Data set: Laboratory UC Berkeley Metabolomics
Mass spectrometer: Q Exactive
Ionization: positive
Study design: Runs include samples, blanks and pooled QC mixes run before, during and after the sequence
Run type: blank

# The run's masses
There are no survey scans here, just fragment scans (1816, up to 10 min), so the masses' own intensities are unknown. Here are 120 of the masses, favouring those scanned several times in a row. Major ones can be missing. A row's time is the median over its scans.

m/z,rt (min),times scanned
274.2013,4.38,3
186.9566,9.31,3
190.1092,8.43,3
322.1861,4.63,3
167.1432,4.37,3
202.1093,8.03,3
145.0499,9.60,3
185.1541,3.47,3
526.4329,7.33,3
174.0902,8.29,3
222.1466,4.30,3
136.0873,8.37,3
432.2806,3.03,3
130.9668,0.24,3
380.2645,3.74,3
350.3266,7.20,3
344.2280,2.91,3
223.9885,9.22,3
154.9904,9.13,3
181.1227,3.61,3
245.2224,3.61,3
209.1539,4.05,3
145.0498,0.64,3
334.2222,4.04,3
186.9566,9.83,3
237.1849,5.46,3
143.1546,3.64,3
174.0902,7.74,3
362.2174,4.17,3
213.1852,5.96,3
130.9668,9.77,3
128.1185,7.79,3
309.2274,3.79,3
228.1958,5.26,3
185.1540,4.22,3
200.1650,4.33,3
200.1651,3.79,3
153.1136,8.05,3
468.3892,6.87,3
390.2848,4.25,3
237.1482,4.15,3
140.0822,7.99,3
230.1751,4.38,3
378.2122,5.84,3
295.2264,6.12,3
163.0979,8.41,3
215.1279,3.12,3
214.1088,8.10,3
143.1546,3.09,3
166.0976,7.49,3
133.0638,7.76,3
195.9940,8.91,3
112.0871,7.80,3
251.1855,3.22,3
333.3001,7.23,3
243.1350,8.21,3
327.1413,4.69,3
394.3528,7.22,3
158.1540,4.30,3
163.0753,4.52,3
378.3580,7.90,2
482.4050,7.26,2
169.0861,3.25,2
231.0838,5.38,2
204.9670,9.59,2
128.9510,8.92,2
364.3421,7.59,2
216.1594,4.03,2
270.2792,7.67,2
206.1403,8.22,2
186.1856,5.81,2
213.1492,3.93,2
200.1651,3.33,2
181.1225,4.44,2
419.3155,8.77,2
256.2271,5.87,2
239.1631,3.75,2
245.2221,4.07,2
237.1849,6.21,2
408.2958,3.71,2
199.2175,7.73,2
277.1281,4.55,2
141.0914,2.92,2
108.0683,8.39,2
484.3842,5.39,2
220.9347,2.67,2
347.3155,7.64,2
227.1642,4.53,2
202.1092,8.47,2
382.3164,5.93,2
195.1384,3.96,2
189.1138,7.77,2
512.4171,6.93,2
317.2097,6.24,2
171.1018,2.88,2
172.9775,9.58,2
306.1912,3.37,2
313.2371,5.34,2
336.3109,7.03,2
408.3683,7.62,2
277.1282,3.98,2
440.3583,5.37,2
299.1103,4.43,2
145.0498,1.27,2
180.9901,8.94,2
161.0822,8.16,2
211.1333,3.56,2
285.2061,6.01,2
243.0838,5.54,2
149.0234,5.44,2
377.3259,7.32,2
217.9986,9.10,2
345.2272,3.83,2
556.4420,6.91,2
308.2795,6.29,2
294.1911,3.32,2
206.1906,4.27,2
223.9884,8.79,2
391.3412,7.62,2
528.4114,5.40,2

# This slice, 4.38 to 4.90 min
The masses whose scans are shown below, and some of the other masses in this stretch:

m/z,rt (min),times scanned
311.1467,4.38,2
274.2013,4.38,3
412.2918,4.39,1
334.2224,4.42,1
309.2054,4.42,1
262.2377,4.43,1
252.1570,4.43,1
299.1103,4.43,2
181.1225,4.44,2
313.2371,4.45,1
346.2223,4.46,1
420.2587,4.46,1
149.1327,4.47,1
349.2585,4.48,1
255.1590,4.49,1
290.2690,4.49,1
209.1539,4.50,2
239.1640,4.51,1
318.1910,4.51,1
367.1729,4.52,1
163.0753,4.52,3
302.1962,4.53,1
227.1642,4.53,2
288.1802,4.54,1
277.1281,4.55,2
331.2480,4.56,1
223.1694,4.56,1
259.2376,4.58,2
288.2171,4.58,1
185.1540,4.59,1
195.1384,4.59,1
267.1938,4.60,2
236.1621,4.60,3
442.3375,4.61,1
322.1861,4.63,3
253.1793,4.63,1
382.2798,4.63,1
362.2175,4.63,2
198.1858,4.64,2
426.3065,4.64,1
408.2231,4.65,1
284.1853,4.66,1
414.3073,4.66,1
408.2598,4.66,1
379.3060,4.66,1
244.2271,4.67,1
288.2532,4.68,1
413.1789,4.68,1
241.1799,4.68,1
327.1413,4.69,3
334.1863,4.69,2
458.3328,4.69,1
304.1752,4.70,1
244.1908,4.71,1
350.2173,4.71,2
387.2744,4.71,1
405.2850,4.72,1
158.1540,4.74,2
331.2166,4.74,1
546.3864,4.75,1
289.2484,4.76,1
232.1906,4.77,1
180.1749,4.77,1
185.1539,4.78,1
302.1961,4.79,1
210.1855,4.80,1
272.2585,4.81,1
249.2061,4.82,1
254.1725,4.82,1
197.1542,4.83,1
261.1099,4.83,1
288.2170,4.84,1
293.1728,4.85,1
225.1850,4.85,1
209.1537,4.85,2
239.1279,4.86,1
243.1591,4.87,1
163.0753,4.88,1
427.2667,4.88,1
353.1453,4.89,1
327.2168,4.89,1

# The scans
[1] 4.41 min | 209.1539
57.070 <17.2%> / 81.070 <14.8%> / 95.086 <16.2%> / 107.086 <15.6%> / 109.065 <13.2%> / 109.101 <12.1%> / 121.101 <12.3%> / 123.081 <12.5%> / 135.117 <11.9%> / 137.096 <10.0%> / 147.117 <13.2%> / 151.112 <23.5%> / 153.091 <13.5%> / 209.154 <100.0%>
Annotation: Composition C13H21O2+; not identified further.

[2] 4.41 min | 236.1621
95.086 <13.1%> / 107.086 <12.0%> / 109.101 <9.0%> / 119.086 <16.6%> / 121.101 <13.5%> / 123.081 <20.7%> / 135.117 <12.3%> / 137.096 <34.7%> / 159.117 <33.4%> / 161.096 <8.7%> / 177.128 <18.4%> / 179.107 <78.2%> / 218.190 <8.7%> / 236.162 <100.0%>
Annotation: Ion formula probably C12H23NNaO2+. This ion alone may not settle the call.

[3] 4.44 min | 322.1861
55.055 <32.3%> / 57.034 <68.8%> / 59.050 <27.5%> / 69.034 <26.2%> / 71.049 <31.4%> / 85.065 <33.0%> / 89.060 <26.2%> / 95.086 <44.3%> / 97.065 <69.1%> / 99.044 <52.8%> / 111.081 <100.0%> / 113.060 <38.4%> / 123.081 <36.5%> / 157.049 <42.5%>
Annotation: Ion C14H28NO7+, likely [M+NH4]+ of C14H24O7; structure open.

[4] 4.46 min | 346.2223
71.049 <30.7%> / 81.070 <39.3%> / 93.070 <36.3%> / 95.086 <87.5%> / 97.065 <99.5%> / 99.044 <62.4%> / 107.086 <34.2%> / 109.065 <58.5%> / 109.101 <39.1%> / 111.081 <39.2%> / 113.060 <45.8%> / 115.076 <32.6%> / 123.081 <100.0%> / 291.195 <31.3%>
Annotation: Ion C17H32NO6+, likely [M+NH4]+ of C17H28O6; structure open.

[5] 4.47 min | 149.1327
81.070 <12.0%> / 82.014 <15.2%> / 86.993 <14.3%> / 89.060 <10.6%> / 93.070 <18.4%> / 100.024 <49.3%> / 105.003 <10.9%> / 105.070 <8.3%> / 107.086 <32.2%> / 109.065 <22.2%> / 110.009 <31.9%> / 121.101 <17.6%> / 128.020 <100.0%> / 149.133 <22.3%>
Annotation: Composition C11H17+; not identified further. Much of the strong signal is not assigned to this ion.

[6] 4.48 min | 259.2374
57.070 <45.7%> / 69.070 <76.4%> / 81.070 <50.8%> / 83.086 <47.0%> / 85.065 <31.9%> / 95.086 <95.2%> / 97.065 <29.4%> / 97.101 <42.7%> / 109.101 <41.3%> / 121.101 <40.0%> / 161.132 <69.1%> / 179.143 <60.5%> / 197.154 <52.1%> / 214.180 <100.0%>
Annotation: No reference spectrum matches. No confident formula. Precursor loses C2H7N to 214.180. Fragments with one fitting formula: 97.101 C7H13+, 85.065 C5H9O+, 83.086 C6H11+, 69.070 C5H9+, 57.070 C4H9+.

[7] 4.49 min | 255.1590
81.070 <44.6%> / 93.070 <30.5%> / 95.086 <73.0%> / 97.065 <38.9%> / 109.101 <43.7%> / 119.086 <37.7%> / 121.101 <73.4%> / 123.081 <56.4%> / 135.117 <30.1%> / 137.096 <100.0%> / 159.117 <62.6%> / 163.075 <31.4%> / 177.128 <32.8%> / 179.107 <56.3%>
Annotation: Ion formula probably C14H23O4+. This spectrum alone may not be enough to confirm it.

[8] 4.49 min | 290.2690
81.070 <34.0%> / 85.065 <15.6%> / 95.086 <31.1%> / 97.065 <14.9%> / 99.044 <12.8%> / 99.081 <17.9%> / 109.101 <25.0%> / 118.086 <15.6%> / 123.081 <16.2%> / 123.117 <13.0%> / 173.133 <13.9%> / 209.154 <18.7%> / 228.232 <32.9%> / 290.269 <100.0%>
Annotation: Ion formula probably C16H36NO3+. This spectrum alone may not be enough to confirm it.

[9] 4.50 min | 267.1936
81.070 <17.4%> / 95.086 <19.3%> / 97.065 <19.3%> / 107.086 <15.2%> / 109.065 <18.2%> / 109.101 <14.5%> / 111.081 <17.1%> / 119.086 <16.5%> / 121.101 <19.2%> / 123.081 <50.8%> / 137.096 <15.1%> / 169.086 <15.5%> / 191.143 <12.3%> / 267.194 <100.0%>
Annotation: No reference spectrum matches. No confident formula. Fragments with one fitting formula: 111.081 C7H11O+, 97.065 C6H9O+, 95.086 C7H11+.

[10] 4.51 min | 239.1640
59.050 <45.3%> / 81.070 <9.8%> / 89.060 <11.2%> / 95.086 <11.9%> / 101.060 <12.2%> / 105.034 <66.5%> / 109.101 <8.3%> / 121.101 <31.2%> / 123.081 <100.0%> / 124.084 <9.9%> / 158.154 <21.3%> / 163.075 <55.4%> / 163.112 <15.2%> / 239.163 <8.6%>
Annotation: Ion formula probably C14H23O3+.
Structure candidates for C14H22O3 [M+H]+, most likely first:
  2-[(3S,4R)-4-methyl-2-oxo-3-(3-oxobutyl)cyclohexyl]propanal, CC(=O)CCC1C(=O)C(C(C)C=O)CCC1C, p=10%
  2,6-dimethyl-2,6-bis(2-oxopropyl)cyclohexan-1-one, CC(=O)CC1(C)CCCC(C)(CC(C)=O)C1=O, p=6%
  something else, p=84%

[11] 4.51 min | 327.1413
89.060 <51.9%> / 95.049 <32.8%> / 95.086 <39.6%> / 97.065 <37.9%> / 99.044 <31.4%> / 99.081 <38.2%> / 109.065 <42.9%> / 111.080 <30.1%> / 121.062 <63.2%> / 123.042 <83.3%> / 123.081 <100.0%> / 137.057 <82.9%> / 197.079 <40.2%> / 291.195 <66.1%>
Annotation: Elutes with scan 3, and together they fit one molecule, C14H24O7, as [M+NH4]+ there and [M+Na]+ here. That would make the ion C14H24NaO7+.

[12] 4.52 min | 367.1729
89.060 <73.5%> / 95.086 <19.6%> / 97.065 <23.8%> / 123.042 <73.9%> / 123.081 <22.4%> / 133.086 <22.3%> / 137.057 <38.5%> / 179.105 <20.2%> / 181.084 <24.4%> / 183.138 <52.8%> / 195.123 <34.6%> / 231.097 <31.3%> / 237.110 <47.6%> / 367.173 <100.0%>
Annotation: Ion formula probably C17H28NaO7+.

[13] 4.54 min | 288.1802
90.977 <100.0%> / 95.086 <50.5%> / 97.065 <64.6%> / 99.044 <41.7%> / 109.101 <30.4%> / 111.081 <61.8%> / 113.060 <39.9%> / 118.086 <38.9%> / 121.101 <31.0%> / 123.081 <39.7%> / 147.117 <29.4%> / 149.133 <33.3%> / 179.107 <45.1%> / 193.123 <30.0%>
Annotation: Ion formula probably C14H26NO5+.

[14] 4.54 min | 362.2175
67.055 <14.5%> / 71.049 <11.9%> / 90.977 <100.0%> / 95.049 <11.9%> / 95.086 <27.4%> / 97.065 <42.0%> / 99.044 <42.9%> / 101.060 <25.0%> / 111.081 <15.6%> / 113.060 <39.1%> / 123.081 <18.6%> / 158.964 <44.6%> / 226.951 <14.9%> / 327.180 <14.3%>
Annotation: Ion C17H32NO7+, likely [M+NH4]+ of C17H28O7; structure open.

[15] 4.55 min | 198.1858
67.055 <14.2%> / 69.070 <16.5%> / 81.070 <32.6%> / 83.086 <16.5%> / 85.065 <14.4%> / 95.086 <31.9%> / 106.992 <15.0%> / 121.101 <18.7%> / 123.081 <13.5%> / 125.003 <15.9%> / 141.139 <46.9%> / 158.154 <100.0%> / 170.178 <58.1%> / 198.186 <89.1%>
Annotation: Ion formula probably C12H24NO+. A better scan would help confirm this.

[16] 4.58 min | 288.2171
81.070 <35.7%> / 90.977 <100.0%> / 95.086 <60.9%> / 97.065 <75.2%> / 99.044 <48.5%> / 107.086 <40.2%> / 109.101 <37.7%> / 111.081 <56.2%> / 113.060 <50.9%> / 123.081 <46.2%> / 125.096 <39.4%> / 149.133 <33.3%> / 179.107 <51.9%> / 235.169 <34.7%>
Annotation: Ion formula probably C15H30NO4+.

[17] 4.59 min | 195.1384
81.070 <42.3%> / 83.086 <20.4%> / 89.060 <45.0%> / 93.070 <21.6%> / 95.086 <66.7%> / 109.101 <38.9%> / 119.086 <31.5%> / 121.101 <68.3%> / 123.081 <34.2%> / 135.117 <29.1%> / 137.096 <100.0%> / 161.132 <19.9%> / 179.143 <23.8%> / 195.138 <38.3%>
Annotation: Composition C12H19O2+; not identified further.

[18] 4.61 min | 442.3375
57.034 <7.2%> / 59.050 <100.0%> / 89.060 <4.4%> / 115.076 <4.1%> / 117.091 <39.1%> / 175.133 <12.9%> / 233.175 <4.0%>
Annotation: Likely PPG (7), CC(O)COC(C)COC(C)COC(C)COC(C)COC(C)COC(C)CO (C21H44O8, [M+NH4]+). Class: Organooxygen compounds.
Structure candidates for C21H44O8 [M+NH4]+, most likely first:
  PPG (7), CC(O)COC(C)COC(C)COC(C)COC(C)COC(C)COC(C)CO, p=86%
  CC(O)COCC(C)OCC(C)OCC(C)OCC(C)OCC(C)OCC(C)O, p=3%
  something else, p=11%

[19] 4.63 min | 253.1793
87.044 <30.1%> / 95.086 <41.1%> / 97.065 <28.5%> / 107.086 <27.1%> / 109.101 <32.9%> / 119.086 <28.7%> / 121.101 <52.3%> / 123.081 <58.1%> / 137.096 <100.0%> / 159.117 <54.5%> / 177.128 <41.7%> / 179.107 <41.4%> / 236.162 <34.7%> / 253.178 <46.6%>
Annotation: Formula only (level 4): ion C15H25O3+; adduct uncertain.

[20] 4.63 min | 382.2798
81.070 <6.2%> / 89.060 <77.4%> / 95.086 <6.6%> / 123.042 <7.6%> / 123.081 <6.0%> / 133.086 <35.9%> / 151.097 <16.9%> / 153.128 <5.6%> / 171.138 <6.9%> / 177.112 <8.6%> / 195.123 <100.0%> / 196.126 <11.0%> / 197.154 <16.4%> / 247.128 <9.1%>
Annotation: Ion C18H40NO7+, likely [M+NH4]+ of C18H36O7; structure open.

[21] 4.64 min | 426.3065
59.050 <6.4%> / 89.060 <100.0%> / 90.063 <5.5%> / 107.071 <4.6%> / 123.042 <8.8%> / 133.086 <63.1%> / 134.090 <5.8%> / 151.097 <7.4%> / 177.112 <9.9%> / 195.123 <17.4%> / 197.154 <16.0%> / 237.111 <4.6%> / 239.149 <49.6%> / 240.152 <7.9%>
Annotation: Ion formula probably C20H44NO8+. This spectrum alone may not be enough to confirm it.

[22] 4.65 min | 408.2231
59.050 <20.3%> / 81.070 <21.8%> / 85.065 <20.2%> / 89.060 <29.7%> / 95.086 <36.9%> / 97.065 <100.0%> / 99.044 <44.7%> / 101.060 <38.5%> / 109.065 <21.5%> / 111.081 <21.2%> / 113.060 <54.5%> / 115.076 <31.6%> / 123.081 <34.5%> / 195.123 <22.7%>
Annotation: Ion C18H34NO9+, likely [M+NH4]+ of C18H30O9; structure open.

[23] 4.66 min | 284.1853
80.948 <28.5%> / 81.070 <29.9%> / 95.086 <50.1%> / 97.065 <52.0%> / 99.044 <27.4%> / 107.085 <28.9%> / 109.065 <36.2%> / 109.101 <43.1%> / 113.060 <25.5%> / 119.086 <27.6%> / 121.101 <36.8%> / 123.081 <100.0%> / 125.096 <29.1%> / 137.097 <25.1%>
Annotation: Ion C15H26NO4+, likely [M+NH4]+ of C15H22O4; structure open.

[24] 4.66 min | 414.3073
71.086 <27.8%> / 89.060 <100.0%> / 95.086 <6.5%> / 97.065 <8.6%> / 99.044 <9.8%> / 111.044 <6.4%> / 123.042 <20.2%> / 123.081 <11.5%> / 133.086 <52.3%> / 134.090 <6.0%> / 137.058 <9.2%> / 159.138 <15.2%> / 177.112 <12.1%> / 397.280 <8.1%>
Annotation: Best formula C20H39N5O4 as [M+H]+; not identified further.

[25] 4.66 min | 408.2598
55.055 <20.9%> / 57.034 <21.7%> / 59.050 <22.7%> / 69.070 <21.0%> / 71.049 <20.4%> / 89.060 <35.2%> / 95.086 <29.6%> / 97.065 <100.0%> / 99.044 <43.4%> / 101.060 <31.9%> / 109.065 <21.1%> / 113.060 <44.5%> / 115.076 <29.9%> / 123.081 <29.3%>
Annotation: Ion C19H38NO8+, likely [M+NH4]+ of C19H34O8; structure open.

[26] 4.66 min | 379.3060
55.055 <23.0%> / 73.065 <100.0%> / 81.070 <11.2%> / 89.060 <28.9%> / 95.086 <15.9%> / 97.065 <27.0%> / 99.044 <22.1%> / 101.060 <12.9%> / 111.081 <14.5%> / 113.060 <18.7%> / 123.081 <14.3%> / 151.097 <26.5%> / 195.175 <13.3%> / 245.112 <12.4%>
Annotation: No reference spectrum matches. Tentative formulas, best first: C20H43O6+, score 0.39. Fragments with one fitting formula: 151.097 C6H15O4+, 97.065 C6H9O+, 89.060 C4H9O2+, 73.065 C4H9O+, 55.055 C4H7+.

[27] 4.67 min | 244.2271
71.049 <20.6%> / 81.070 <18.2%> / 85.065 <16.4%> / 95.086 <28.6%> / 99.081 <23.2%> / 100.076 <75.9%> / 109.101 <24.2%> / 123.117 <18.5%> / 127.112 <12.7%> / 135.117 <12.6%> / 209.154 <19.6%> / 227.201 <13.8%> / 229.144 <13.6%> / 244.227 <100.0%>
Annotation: Composition C14H30NO2+; not identified further.

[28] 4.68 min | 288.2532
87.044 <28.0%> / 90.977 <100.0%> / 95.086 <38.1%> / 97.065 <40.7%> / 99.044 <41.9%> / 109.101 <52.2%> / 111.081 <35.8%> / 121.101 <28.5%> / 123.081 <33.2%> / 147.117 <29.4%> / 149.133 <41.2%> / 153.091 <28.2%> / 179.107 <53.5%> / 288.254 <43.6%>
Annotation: Ion formula probably C16H34NO3+. This spectrum alone may not be enough to confirm it.

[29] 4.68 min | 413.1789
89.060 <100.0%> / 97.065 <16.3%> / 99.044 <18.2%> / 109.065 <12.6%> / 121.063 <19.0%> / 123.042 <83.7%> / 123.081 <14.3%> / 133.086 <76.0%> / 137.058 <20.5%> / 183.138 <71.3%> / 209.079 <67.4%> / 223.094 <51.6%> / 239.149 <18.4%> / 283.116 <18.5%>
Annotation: Elutes with scan 22, and together they fit one molecule, C18H30O9, as [M+NH4]+ there and [M+Na]+ here. That would make the ion C18H30NaO9+.

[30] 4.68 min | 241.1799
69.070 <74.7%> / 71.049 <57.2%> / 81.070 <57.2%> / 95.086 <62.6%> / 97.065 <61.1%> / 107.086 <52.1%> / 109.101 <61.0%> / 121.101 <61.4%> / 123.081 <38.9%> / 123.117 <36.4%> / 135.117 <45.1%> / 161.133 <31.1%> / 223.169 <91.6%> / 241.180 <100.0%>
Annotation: Ion C14H25O3+, likely [M+H]+ of C14H24O3; structure open.

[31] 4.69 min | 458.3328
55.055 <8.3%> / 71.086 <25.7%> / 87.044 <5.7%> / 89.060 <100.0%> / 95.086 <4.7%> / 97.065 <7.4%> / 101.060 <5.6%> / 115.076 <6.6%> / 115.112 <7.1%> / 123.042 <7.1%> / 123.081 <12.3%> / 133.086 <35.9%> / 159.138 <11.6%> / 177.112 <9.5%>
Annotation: Ion formula probably C21H48NO9+. This spectrum alone may not be enough to confirm it.

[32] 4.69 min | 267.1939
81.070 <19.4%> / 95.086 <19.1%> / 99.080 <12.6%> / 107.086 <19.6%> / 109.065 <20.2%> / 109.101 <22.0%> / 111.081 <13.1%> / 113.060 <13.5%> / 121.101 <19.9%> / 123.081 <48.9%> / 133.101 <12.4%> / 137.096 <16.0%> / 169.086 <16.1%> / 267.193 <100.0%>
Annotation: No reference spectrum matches. No confident formula. Fragments with one fitting formula: 123.081 C8H11O+, 121.101 C9H13+, 109.101 C8H13+, 109.065 C7H9O+, 107.086 C8H11+.

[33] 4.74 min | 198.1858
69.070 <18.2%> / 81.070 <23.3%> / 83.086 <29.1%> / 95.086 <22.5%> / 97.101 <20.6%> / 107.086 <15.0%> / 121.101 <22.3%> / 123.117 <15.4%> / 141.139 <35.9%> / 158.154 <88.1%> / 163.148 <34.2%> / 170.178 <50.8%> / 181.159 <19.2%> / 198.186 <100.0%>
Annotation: Composition C12H24NO+; not identified further.

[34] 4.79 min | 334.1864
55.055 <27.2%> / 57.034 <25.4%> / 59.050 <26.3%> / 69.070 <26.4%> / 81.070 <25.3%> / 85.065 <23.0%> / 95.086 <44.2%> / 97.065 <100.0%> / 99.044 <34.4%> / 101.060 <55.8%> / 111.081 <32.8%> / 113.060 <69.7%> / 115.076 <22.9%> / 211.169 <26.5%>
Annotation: Ion C15H28NO7+, likely [M+NH4]+ of C15H24O7; structure open.
Structure candidates for C15H24O7 [M+NH4]+, most likely first:
  CC1(C)OCC(C2OC(C)(C)OC2C2OC(C)(C)OC2=O)O1, p=11%
  something else, p=89%

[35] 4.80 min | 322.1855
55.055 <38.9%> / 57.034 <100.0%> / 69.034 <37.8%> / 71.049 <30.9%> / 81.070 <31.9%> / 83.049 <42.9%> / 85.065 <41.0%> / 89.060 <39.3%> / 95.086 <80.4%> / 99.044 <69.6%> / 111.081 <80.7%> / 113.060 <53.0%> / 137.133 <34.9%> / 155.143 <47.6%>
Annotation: Ion C14H28NO7+, likely [M+NH4]+ of C14H24O7; structure open.

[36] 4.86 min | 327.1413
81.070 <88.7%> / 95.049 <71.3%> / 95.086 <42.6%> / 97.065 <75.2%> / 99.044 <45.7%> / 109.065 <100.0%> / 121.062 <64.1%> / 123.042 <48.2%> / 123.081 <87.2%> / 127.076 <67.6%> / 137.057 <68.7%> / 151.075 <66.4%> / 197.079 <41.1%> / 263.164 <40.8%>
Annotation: This mass peaks at the same time as that of scan 3, and together they fit one molecule, C14H24O7, as [M+NH4]+ there and [M+Na]+ here. The ion is then C14H24NaO7+.

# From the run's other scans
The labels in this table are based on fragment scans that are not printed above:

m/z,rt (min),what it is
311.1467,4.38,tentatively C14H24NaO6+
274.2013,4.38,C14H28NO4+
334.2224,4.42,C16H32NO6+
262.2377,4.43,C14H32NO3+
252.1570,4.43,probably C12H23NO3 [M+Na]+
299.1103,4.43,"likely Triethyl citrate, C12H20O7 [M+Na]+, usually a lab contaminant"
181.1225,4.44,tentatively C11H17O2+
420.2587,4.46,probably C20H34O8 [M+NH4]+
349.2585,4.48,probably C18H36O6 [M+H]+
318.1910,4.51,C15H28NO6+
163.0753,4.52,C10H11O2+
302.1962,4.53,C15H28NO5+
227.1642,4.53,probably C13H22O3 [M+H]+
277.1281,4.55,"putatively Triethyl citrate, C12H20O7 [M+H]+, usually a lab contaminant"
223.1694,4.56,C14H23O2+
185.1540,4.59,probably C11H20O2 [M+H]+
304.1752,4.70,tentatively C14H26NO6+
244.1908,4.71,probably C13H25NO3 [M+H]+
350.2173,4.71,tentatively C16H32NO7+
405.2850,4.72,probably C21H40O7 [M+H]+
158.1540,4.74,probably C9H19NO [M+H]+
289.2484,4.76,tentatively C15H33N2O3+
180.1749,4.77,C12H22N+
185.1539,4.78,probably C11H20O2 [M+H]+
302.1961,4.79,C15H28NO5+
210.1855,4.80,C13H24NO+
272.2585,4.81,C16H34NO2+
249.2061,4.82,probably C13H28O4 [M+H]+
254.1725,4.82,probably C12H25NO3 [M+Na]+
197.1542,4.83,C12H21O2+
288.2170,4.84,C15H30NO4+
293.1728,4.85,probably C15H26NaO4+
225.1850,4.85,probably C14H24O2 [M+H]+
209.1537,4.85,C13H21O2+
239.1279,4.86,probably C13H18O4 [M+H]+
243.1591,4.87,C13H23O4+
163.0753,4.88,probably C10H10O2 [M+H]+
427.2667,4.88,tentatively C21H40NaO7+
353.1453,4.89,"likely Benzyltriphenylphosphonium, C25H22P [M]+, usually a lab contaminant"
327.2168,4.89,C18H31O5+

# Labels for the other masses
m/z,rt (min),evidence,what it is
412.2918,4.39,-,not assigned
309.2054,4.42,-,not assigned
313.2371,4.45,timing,probably [M+H-2H2O]+ of the molecule that gives 349.2585 (C18H36O6)
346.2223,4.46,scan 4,probably C17H28O6 [M+NH4]+
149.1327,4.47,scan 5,probably C11H17+ (the spectrum may be mixed)
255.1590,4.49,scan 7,tentatively C14H23O4+
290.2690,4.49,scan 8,tentatively C16H36NO3+
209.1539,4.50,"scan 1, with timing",probably [M+H-H2O]+ of the molecule that gives 227.1642 (C13H22O3)
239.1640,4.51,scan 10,tentatively C14H23O3+
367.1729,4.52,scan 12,tentatively C17H28NaO7+
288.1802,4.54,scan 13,tentatively C14H26NO5+
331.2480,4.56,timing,probably [M+H-H2O]+ of the molecule that gives 349.2585 (C18H36O6)
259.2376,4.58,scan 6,not assigned
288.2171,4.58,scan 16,tentatively C15H30NO4+
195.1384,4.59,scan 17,C12H19O2+
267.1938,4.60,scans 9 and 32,not assigned
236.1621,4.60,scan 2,tentatively C12H23NNaO2+
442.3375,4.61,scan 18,"likely PPG (7), C21H44O8 [M+NH4]+, usually a lab contaminant"
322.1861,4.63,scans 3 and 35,probably C14H24O7 [M+NH4]+
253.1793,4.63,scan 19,C15H25O3+
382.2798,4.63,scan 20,probably C18H36O7 [M+NH4]+
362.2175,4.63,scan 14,probably C17H28O7 [M+NH4]+
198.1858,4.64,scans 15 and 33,tentatively C12H24NO+
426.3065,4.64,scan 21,tentatively C20H44NO8+
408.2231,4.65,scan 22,probably C18H30O9 [M+NH4]+
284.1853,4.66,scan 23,probably C15H22O4 [M+NH4]+
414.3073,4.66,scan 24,probably C20H39N5O4 [M+H]+
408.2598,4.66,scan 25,probably C19H34O8 [M+NH4]+
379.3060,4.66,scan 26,not assigned
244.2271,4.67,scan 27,C14H30NO2+
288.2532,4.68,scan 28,tentatively C16H34NO3+
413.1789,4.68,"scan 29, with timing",probably [M+Na]+ of the molecule that gives 408.2231 (C18H30O9)
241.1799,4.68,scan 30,probably C14H24O3 [M+H]+
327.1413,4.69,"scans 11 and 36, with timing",probably [M+Na]+ of the molecule that gives 322.1861 (C14H24O7)
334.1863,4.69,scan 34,probably C15H24O7 [M+NH4]+
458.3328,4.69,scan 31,tentatively C21H48NO9+
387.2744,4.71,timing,probably [M+H-H2O]+ of the molecule that gives 405.2850 (C21H40O7)
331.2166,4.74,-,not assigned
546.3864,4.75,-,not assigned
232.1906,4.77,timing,probably [M+H]+ of the molecule that gives 254.1725 (C12H25NO3)
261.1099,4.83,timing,probably [M+Na]+ of the molecule that gives 239.1279 (C13H18O4)

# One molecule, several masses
- At 4.48 min, 3 masses probably come from one molecule, C18H36O6: 349.2585 [M+H]+, 331.2480 [M+H-H2O]+ and 313.2371 [M+H-2H2O]+.
- At 4.53 min, 2 masses probably come from one molecule, C13H22O3: 227.1642 [M+H]+ and 209.1539 [M+H-H2O]+.
- At 4.63 min, 2 masses probably come from one molecule, C14H24O7: 322.1861 [M+NH4]+ and 327.1413 [M+Na]+.
- At 4.65 min, 2 masses probably come from one molecule, C18H30O9: 408.2231 [M+NH4]+ and 413.1789 [M+Na]+.
- At 4.72 min, 2 masses probably come from one molecule, C21H40O7: 405.2850 [M+H]+ and 387.2744 [M+H-H2O]+.
- At 4.82 min, 2 masses probably come from one molecule, C12H25NO3: 254.1725 [M+Na]+ and 232.1906 [M+H]+.
- At 4.86 min, 2 masses probably come from one molecule, C13H18O4: 239.1279 [M+H]+ and 261.1099 [M+Na]+.